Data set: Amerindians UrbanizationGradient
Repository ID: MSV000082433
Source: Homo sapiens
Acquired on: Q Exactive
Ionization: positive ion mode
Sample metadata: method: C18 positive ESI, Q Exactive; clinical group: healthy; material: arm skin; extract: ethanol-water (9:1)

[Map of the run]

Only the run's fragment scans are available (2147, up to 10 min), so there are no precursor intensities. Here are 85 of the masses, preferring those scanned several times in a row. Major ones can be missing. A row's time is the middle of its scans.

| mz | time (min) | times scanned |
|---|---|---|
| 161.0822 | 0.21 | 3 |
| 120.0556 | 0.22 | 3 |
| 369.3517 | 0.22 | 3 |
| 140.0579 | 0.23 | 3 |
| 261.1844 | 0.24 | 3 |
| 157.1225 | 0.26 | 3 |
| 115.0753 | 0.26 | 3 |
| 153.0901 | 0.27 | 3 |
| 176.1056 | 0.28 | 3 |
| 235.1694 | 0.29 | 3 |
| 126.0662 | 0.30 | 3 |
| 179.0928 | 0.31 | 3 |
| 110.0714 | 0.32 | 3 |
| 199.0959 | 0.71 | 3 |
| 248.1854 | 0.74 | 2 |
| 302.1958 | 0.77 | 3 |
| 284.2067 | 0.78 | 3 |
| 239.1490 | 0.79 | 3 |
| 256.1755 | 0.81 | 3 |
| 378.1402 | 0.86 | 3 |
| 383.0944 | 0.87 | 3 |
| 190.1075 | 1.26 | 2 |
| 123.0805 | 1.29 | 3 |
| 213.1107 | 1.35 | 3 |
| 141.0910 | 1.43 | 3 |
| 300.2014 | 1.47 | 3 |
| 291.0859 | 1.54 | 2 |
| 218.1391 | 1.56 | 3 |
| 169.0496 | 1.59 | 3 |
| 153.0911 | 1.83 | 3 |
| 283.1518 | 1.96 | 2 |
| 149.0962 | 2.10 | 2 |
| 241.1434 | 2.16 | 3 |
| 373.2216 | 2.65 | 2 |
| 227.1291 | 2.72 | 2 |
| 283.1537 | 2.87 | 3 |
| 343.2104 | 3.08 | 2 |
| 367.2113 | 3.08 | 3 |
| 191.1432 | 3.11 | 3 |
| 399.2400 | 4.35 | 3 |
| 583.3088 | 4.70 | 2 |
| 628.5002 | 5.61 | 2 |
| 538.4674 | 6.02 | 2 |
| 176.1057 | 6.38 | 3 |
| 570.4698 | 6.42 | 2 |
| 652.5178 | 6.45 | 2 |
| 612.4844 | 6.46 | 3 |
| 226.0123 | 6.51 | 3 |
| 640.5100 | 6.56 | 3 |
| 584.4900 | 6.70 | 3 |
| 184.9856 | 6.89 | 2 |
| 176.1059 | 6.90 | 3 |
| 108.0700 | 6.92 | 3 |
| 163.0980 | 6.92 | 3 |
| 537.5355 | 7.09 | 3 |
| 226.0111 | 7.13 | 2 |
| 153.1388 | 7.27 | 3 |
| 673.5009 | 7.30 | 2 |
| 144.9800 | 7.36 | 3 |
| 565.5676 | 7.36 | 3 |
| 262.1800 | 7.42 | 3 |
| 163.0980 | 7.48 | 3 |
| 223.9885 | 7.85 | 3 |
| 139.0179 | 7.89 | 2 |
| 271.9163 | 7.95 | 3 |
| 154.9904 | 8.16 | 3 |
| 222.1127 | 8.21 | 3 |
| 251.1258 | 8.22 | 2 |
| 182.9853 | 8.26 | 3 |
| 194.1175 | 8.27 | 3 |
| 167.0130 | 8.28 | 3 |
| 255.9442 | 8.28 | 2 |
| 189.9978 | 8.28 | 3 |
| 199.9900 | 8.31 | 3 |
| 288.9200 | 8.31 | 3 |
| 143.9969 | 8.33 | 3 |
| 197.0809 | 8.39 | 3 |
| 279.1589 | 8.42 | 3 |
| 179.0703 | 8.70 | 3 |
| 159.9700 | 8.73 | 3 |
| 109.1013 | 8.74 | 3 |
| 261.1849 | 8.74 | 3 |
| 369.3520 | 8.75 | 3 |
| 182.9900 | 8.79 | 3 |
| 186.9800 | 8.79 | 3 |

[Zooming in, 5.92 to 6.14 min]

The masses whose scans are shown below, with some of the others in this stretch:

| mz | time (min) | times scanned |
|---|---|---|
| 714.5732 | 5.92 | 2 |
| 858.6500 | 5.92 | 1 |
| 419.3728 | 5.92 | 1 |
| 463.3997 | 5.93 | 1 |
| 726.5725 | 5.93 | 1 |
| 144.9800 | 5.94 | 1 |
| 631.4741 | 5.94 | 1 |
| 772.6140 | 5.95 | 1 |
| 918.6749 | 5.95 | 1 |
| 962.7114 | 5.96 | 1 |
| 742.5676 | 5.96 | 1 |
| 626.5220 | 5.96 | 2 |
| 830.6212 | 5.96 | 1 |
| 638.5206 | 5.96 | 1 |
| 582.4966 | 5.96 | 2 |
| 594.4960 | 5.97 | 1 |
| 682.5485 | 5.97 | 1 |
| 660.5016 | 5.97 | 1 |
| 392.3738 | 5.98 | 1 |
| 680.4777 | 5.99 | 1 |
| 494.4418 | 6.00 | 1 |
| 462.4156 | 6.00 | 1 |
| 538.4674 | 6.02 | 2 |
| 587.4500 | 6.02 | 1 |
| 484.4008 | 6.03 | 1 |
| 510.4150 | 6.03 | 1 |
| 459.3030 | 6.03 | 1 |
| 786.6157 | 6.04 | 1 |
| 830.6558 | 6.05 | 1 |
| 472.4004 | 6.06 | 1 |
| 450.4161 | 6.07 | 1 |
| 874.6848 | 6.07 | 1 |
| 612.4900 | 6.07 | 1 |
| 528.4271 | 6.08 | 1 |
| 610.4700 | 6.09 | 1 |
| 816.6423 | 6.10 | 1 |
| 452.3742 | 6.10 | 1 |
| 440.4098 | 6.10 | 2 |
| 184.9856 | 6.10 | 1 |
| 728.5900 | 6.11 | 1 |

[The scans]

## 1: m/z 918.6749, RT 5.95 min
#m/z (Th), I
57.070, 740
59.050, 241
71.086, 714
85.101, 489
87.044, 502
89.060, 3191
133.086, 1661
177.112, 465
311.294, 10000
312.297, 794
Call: [M+NH4]+ of C46H92O16; probably CCCCCCCCCCCCCCCCCC(=O)OCCOCCOCCOCCOCCOCCOCCOCCOCCOCCOCCOCCOCCOCCO or a near isomer. Class: Fatty Acyls.
Assigned peaks:
- 57.070 = C4H9+
- 71.086 = C5H11+
- 85.101 = C6H13+
- 87.044 = C4H7O2+
- 89.060 = C4H9O2+
- 133.086 = C6H13O3+
- 177.112 = C8H17O4+
- 311.294 = C20H39O2+

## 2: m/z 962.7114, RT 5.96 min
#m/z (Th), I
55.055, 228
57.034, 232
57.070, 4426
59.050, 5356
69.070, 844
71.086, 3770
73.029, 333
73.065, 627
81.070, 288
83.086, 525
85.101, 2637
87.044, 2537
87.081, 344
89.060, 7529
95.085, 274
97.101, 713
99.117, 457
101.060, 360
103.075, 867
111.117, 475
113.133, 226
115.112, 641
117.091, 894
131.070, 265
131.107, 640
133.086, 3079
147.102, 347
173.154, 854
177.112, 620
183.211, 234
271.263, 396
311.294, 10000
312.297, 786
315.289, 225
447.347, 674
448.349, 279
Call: By mass alone: 97.101 C7H13+, 89.060 C4H9O2+, 87.044 C4H7O2+, 85.101 C6H13+, 83.086 C6H11+, 73.065 C4H9O+, 71.086 C5H11+, 69.070 C5H9+, 59.050 C3H7O+, 57.070 C4H9+. Often a marker: 89.060 (polyethylene glycol unit); isomers are possible.

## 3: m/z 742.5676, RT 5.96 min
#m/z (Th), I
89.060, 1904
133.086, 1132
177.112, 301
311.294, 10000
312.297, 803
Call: [M+NH4]+ of C38H76O12; a weak lead is CCCCCCCCCCCCCCCCCC(=O)OCCOCCOCCOCCOCCOCCOCCOCCOCCOCCO or something close to it. Class: Fatty Acyls.
Assigned peaks:
- 89.060 = C4H9O2+
- 133.086 = C6H13O3+
- 311.294 = C20H39O2+

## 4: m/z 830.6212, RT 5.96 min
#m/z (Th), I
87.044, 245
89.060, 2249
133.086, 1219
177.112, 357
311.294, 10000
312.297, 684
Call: [M+NH4]+ of C42H84O14; probably CCCCCCCCCCCCCCCCCC(=O)OCCOCCOCCOCCOCCOCCOCCOCCOCCOCCOCCOCCO or a near isomer. Class: Fatty Acyls.
Assigned peaks:
- 89.060 = C4H9O2+
- 133.086 = C6H13O3+
- 311.294 = C20H39O2+

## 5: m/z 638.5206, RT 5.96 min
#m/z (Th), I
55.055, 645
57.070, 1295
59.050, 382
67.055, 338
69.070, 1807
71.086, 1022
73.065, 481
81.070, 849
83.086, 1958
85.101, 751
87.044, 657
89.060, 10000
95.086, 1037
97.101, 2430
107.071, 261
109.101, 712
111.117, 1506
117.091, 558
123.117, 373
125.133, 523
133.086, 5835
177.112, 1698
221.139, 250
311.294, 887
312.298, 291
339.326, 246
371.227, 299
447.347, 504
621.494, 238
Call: [M+NH4]+ of C34H68O9; a weak lead is CCCCCCCCC=CCCCCCCCCOCCOCCOCCOCCOCCOCCOCCOCCO or something close to it. Class: Organooxygen compounds.
Assigned peaks:
- 55.055 = C4H7+
- 57.070 = C4H9+
- 69.070 = C5H9+
- 71.086 = C5H11+
- 73.065 = C4H9O+
- 81.070 = C6H9+
- 83.086 = C6H11+
- 85.101 = C6H13+
- 87.044 = C4H7O2+
- 95.086 = C7H11+
- 97.101 = C7H13+
- 109.101 = C8H13+
- 111.117 = C8H15+
- 117.091 = C6H13O2+
- 125.133 = C9H17+
- 311.294 = C20H39O2+

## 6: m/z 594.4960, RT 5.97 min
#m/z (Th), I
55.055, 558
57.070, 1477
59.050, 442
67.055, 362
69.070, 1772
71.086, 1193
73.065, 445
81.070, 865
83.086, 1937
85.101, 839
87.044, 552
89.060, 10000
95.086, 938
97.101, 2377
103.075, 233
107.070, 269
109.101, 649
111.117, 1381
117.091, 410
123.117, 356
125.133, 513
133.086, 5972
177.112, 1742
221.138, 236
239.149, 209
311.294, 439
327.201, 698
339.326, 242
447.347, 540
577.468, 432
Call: [M+NH4]+ of C32H64O8; a weak lead is CCCCCCCCC=CCCCCCCCCOCCOCCOCCOCCOCCOCCOCCO or something close to it. Class: Organooxygen compounds.
Assigned peaks:
- 55.055 = C4H7+
- 57.070 = C4H9+
- 59.050 = C3H7O+
- 69.070 = C5H9+
- 71.086 = C5H11+
- 73.065 = C4H9O+
- 81.070 = C6H9+
- 83.086 = C6H11+
- 85.101 = C6H13+
- 87.044 = C4H7O2+
- 95.086 = C7H11+
- 97.101 = C7H13+
- 109.101 = C8H13+
- 111.117 = C8H15+
- 117.091 = C6H13O2+
- 125.133 = C9H17+
- 311.294 = C20H39O2+
- 327.201 = C14H31O8+
- 577.468 = C32H65O8+ (loss of NH3)

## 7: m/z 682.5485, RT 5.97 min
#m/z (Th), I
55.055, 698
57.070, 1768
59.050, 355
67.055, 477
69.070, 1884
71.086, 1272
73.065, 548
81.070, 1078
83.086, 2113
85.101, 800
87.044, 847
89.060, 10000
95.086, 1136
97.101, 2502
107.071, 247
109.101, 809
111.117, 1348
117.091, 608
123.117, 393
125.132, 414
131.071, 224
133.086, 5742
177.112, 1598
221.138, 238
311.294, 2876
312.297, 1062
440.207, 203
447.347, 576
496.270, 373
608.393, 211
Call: [M+NH4]+ of C36H72O10; a weak lead is CCCCCCCCC=CCCCCCCCCOCCOCCOCCOCCOCCOCCOCCOCCOCCO or something close to it. Class: Organooxygen compounds.
Assigned peaks:
- 55.055 = C4H7+
- 57.070 = C4H9+
- 67.055 = C5H7+
- 69.070 = C5H9+
- 71.086 = C5H11+
- 73.065 = C4H9O+
- 81.070 = C6H9+
- 83.086 = C6H11+
- 85.101 = C6H13+
- 87.044 = C4H7O2+
- 95.086 = C7H11+
- 97.101 = C7H13+
- 109.101 = C8H13+
- 111.117 = C8H15+
- 117.091 = C6H13O2+
- 125.132 = C9H17+
- 311.294 = C20H39O2+

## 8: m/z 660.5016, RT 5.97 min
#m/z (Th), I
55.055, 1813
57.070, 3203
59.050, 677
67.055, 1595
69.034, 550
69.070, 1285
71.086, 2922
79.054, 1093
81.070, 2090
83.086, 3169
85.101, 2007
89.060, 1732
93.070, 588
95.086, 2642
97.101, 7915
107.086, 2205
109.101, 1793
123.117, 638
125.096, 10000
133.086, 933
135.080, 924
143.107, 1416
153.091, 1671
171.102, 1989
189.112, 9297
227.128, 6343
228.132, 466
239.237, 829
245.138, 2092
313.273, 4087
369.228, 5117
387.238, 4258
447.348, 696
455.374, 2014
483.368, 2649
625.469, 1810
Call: Best ion formula, uncertain: C36H70NO9+.
Assigned peaks:
- 55.055 = C4H7+
- 57.070 = C4H9+
- 59.050 = C3H7O+
- 67.055 = C5H7+
- 69.034 = C4H5O+
- 69.070 = C5H9+
- 71.086 = C5H11+
- 79.054 = C6H7+
- 81.070 = C6H9+
- 83.086 = C6H11+
- 85.101 = C6H13+
- 93.070 = C7H9+
- 95.086 = C7H11+
- 97.101 = C7H13+
- 107.086 = C8H11+
- 109.101 = C8H13+
- 123.117 = C9H15+
- 143.107 = C8H15O2+
- 153.091 = C9H13O2+
- 171.102 = C9H15O3+
- 189.112 = C9H17O4+
- 227.128 = C12H19O4+
- 239.237 = C16H31O+
- 245.138 = C12H21O5+
- 313.273 = C19H37O3+
- 387.238 = C20H35O7+
- 455.374 = C27H51O5+
- 483.368 = C28H51O6+
- 625.469 = C36H65O8+ (loss of H2O + NH3)

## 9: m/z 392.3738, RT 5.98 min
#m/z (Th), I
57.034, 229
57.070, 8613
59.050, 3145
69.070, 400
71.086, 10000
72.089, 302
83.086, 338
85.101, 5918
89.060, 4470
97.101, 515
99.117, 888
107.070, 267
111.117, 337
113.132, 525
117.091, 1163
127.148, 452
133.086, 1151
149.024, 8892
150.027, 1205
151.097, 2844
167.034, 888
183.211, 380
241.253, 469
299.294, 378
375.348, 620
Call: [M+NH4]+ of C22H46O4; a weak lead is 2-[2-(2-hexadecoxyethoxy)ethoxy]ethanol, CCCCCCCCCCCCCCCCOCCOCCOCCO or something close to it.
Assigned peaks:
- 57.070 = C4H9+
- 59.050 = C3H7O+
- 69.070 = C5H9+
- 71.086 = C5H11+
- 85.101 = C6H13+
- 97.101 = C7H13+
- 99.117 = C7H15+
- 113.132 = C8H17+
- 117.091 = C6H13O2+
- 127.148 = C9H19+
- 151.097 = C6H15O4+
- 375.348 = C22H47O4+ (loss of NH3)

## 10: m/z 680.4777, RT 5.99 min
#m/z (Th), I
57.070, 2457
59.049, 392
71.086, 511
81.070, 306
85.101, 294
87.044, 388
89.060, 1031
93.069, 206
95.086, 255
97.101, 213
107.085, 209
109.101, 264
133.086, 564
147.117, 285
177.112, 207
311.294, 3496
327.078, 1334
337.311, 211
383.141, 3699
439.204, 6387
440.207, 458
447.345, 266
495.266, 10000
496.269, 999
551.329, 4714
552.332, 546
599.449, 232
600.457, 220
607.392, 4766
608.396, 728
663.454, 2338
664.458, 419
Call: [M+NH4]+ of C42H63O4P, probably Tris(2,4-di-tert-butylphenyl)phosphate, CC(C)(C)c1ccc(OP(=O)(Oc2ccc(C(C)(C)C)cc2C(C)(C)C)Oc2ccc(C(C)(C)C)cc2C(C)(C)C)c(C(C)(C)C)c1. Class: Organic phosphoric acids and derivatives.
Possible structures for C42H63O4P [M+NH4]+ (probability):
- Tris(2,4-di-tert-butylphenyl)phosphate, CC(C)(C)c1ccc(OP(=O)(Oc2ccc(C(C)(C)C)cc2C(C)(C)C)Oc2ccc(C(C)(C)C)cc2C(C)(C)C)c(C(C)(C)C)c1, p=0.83
- not listed, p=0.17
Assigned peaks:
- 57.070 = C4H9+
- 71.086 = C5H11+
- 327.078 = C18H16O4P+
- 383.141 = C22H24O4P+
- 439.204 = C26H32O4P+
- 495.266 = C30H40O4P+
- 551.329 = C34H48O4P+
- 607.392 = C38H56O4P+ (loss of C4H11N)
- 663.454 = C42H64O4P+ (loss of NH3)

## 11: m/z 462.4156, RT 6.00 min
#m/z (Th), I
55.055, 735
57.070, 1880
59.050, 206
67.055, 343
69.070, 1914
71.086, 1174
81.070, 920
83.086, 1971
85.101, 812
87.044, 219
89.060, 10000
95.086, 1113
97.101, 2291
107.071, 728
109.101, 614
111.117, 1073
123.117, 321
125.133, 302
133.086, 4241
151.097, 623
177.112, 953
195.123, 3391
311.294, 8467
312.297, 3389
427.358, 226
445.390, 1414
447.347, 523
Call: [M+NH4]+ of C26H52O5; a weak lead is 2-[2-[2-(2-octadec-9-enoxyethoxy)ethoxy]ethoxy]ethanol, CCCCCCCCC=CCCCCCCCCOCCOCCOCCOCCO or something close to it. Class: Organooxygen compounds.
Assigned peaks:
- 55.055 = C4H7+
- 57.070 = C4H9+
- 69.070 = C5H9+
- 71.086 = C5H11+
- 81.070 = C6H9+
- 83.086 = C6H11+
- 85.101 = C6H13+
- 95.086 = C7H11+
- 97.101 = C7H13+
- 107.071 = C4H11O3+
- 109.101 = C8H13+
- 111.117 = C8H15+
- 151.097 = C6H15O4+
- 195.123 = C8H19O5+
- 445.390 = C26H53O5+ (loss of NH3)

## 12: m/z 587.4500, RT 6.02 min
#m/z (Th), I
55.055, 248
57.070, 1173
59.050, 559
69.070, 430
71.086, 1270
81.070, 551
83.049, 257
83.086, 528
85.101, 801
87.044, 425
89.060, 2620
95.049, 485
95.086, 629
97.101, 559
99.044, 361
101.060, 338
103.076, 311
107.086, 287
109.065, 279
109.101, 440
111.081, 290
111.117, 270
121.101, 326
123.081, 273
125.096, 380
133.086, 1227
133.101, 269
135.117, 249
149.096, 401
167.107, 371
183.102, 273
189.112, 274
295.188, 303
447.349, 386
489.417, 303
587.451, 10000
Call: Ion C31H64NaO8+, likely [M+Na]+ of C31H64O8; structure open. Class: Organooxygen compounds. Another ion of the same compound would help confirm this.
Assigned peaks:
- 55.055 = C4H7+
- 57.070 = C4H9+
- 59.050 = C3H7O+
- 69.070 = C5H9+
- 71.086 = C5H11+
- 81.070 = C6H9+
- 83.049 = C5H7O+
- 83.086 = C6H11+
- 85.101 = C6H13+
- 87.044 = C4H7O2+
- 95.049 = C6H7O+
- 95.086 = C7H11+
- 97.101 = C7H13+
- 99.044 = C5H7O2+
- 101.060 = C5H9O2+
- 103.076 = C5H11O2+
- 107.086 = C8H11+
- 109.065 = C7H9O+
- 109.101 = C8H13+
- 111.081 = C7H11O+
- 111.117 = C8H15+
- 133.101 = C10H13+
- 135.117 = C10H15+
- 149.096 = C10H13O+
- 167.107 = C10H15O2+
- 183.102 = C10H15O3+
- 189.112 = C9H17O4+
- 489.417 = C28H57O6+ (loss of C3H7NaO2)
- 587.451 = C31H64NaO8+ precursor

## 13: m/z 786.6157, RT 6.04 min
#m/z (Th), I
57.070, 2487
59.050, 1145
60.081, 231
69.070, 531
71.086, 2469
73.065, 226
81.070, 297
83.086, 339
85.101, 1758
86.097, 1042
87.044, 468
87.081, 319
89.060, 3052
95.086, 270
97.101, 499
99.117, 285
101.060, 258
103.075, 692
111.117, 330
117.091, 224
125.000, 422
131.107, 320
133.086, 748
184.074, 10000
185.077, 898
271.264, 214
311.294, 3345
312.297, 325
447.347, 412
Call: By mass alone: 89.060 C4H9O2+, 86.097 C5H12N+, 85.101 C6H13+, 71.086 C5H11+, 69.070 C5H9+, 59.050 C3H7O+, 57.070 C4H9+. Often a marker: 89.060 (polyethylene glycol unit); isomers are possible.

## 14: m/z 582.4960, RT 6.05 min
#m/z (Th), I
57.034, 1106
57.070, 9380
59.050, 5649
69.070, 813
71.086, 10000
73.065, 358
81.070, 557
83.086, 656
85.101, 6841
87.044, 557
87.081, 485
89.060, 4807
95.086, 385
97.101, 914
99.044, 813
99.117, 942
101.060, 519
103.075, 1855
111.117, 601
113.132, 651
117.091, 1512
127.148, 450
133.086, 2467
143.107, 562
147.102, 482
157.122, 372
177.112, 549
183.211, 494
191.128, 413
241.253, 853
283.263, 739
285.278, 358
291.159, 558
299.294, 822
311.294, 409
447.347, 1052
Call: Appears at about the same time as scan 12, and together they fit one molecule, C31H64O8, as [M+Na]+ there and [M+NH4]+ here. That would make the ion C31H68NO8+.
Possible structures for C31H64O8 [M+NH4]+ (probability):
- CCCCCCCCCCOCC(C)OCC(C)OCC(C)OCC(C)OCC(C)OCC(C)OCC(C)O (in silico), p=0.10
- CCCCCCCCCCCCOCC(C)OCC(C)OCC(C)OCC(C)OCC(C)OCCOCCO, p=0.05
- CCCCCCCCCCCCCOCC(C)OCC(C)OCC(C)OCC(C)OCCOCCOCCO, p=0.04
- not listed, p=0.81
Assigned peaks:
- 57.034 = C3H5O+
- 57.070 = C4H9+
- 59.050 = C3H7O+
- 69.070 = C5H9+
- 71.086 = C5H11+
- 81.070 = C6H9+
- 83.086 = C6H11+
- 85.101 = C6H13+
- 87.044 = C4H7O2+
- 87.081 = C5H11O+
- 97.101 = C7H13+
- 99.044 = C5H7O2+
- 99.117 = C7H15+
- 101.060 = C5H9O2+
- 103.075 = C5H11O2+
- 111.117 = C8H15+
- 113.132 = C8H17+
- 117.091 = C6H13O2+
- 127.148 = C9H19+
- 143.107 = C8H15O2+
- 147.102 = C7H15O3+
- 183.211 = C13H27+
- 191.128 = C9H19O4+
- 241.253 = C16H33O+
- 283.263 = C18H35O2+
- 299.294 = C19H39O2+
- 311.294 = C20H39O2+

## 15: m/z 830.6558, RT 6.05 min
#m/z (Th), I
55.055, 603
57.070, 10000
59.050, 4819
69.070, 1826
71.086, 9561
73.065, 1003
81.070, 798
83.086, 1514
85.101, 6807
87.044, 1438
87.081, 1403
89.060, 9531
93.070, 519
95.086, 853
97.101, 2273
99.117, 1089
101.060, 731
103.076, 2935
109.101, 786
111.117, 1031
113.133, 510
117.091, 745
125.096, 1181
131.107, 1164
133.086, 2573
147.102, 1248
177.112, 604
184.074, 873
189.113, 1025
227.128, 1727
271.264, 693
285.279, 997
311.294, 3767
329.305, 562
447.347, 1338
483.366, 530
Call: Best ion formula, uncertain: C43H92NO13+.
Possible structures for C43H88O13 [M+NH4]+ (probability):
- CCCCCCCCCCCCCOCC(C)OCC(C)OCC(C)OCC(C)OCC(C)OCC(C)OCCOCCOCCOCCOCCOCCO, p=0.11
- CCCCCCCCCCCCCCOCC(C)OCC(C)OCC(C)OCC(C)OCC(C)OCCOCCOCCOCCOCCOCCOCCO (in silico), p=0.03
- not listed, p=0.86
Assigned peaks:
- 55.055 = C4H7+
- 57.070 = C4H9+
- 59.050 = C3H7O+
- 69.070 = C5H9+
- 71.086 = C5H11+
- 73.065 = C4H9O+
- 81.070 = C6H9+
- 83.086 = C6H11+
- 85.101 = C6H13+
- 87.044 = C4H7O2+
- 87.081 = C5H11O+
- 89.060 = C4H9O2+
- 93.070 = C7H9+
- 95.086 = C7H11+
- 97.101 = C7H13+
- 99.117 = C7H15+
- 101.060 = C5H9O2+
- 103.076 = C5H11O2+
- 109.101 = C8H13+
- 111.117 = C8H15+
- 113.133 = C8H17+
- 117.091 = C6H13O2+
- 131.107 = C7H15O2+
- 133.086 = C6H13O3+
- 147.102 = C7H15O3+
- 177.112 = C8H17O4+
- 189.113 = C9H17O4+
- 227.128 = C12H19O4+
- 271.264 = C17H35O2+
- 285.279 = C18H37O2+
- 311.294 = C20H39O2+
- 329.305 = C20H41O3+
- 447.347 = C28H47O4+

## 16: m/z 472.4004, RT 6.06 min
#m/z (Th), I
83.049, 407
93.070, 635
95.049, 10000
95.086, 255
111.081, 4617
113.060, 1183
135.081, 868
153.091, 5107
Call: Best ion formula, uncertain: C27H54NO5+. A better scan would help confirm this.
Assigned peaks:
- 83.049 = C5H7O+
- 93.070 = C7H9+
- 95.049 = C6H7O+
- 111.081 = C7H11O+
- 113.060 = C6H9O2+
- 153.091 = C9H13O2+

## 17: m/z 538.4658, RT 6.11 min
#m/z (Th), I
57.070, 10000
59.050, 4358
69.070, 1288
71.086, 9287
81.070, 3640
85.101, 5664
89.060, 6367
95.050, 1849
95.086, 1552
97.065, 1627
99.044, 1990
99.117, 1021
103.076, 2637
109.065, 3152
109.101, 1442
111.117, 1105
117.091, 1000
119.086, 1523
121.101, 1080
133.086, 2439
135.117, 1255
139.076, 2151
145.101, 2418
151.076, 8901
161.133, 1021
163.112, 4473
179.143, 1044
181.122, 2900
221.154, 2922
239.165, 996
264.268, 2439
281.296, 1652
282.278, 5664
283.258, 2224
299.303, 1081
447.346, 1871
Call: Best ion formula, uncertain: C29H64NO7+. A better scan would help confirm this.
Assigned peaks:
- 57.070 = C4H9+
- 59.050 = C3H7O+
- 69.070 = C5H9+
- 71.086 = C5H11+
- 81.070 = C6H9+
- 85.101 = C6H13+
- 95.050 = C6H7O+
- 95.086 = C7H11+
- 97.065 = C6H9O+
- 99.044 = C5H7O2+
- 99.117 = C7H15+
- 103.076 = C5H11O2+
- 109.065 = C7H9O+
- 109.101 = C8H13+
- 111.117 = C8H15+
- 117.091 = C6H13O2+
- 119.086 = C9H11+
- 135.117 = C10H15+
- 139.076 = C8H11O2+
- 145.101 = C11H13+
- 151.076 = C9H11O2+
- 161.133 = C12H17+
- 163.112 = C11H15O+
- 179.143 = C12H19O+
- 181.122 = C11H17O2+
- 221.154 = C14H21O2+
- 239.165 = C14H23O3+
- 264.268 = C18H34N+
- 282.278 = C18H36NO+

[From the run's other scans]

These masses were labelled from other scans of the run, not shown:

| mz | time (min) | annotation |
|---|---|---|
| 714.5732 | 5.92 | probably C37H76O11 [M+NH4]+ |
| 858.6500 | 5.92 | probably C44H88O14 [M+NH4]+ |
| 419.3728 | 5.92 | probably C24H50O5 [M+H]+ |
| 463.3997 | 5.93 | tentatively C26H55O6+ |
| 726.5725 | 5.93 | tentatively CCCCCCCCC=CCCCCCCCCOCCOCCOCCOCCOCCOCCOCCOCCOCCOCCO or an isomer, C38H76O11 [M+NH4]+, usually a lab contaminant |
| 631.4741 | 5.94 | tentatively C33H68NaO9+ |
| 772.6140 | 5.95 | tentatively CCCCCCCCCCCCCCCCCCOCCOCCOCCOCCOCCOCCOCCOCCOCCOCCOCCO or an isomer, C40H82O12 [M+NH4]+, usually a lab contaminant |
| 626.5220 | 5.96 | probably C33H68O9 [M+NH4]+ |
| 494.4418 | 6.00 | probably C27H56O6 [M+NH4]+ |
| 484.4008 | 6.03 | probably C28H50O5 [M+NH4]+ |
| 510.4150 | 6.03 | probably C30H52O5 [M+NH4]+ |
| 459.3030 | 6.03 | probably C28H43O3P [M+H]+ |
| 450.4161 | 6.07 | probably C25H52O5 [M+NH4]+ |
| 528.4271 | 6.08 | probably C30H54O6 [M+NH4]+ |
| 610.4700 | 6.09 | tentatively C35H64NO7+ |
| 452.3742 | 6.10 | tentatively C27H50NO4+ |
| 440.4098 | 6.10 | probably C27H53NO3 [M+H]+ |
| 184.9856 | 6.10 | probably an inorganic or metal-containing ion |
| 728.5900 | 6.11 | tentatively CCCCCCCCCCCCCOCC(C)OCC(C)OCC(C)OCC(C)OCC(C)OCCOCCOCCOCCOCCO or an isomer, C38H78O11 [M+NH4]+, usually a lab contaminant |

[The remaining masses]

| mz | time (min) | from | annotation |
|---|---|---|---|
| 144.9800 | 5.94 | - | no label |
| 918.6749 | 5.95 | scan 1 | likely CCCCCCCCCCCCCCCCCC(=O)OCCOCCOCCOCCOCCOCCOCCOCCOCCOCCOCCOCCOCCOCCO or an isomer, C46H92O16 [M+NH4]+, usually a lab contaminant |
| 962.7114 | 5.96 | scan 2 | no label |
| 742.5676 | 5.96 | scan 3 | tentatively CCCCCCCCCCCCCCCCCC(=O)OCCOCCOCCOCCOCCOCCOCCOCCOCCOCCO or an isomer, C38H76O12 [M+NH4]+, usually a lab contaminant |
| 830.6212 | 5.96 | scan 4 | likely CCCCCCCCCCCCCCCCCC(=O)OCCOCCOCCOCCOCCOCCOCCOCCOCCOCCOCCOCCO or an isomer, C42H84O14 [M+NH4]+, usually a lab contaminant |
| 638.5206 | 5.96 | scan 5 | tentatively CCCCCCCCC=CCCCCCCCCOCCOCCOCCOCCOCCOCCOCCOCCO or an isomer, C34H68O9 [M+NH4]+, usually a lab contaminant |
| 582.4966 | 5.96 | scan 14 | probably C31H64O8 [M+NH4]+ |
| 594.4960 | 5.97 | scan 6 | tentatively CCCCCCCCC=CCCCCCCCCOCCOCCOCCOCCOCCOCCOCCO or an isomer, C32H64O8 [M+NH4]+, usually a lab contaminant |
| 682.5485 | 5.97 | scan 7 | tentatively CCCCCCCCC=CCCCCCCCCOCCOCCOCCOCCOCCOCCOCCOCCOCCO or an isomer, C36H72O10 [M+NH4]+, usually a lab contaminant |
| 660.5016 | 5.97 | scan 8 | tentatively C36H70NO9+ |
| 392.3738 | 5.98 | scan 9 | tentatively 2-[2-(2-hexadecoxyethoxy)ethoxy]ethanol or an isomer, C22H46O4 [M+NH4]+, usually a lab contaminant |
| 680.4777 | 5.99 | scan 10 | likely Tris(2,4-di-tert-butylphenyl)phosphate, C42H63O4P [M+NH4]+, usually a lab contaminant |
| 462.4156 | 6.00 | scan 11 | tentatively 2-[2-[2-(2-octadec-9-enoxyethoxy)ethoxy]ethoxy]ethanol or an isomer, C26H52O5 [M+NH4]+, usually a lab contaminant |
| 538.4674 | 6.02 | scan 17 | tentatively C29H64NO7+ |
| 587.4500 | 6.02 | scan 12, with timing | probably [M+Na]+ of the molecule that gives 582.4966 (C31H64O8) |
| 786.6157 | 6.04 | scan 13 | no label |
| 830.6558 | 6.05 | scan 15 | tentatively C43H92NO13+ |
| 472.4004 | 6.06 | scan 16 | tentatively C27H54NO5+ |
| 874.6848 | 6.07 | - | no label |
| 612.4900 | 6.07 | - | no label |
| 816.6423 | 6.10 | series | probably a PEG-type polymer or detergent, in a series with steps of C2H4O |

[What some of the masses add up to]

- At 5.96 min, 2 masses probably come from one molecule, C31H64O8: 582.4966 [M+NH4]+ and 587.4500 [M+Na]+.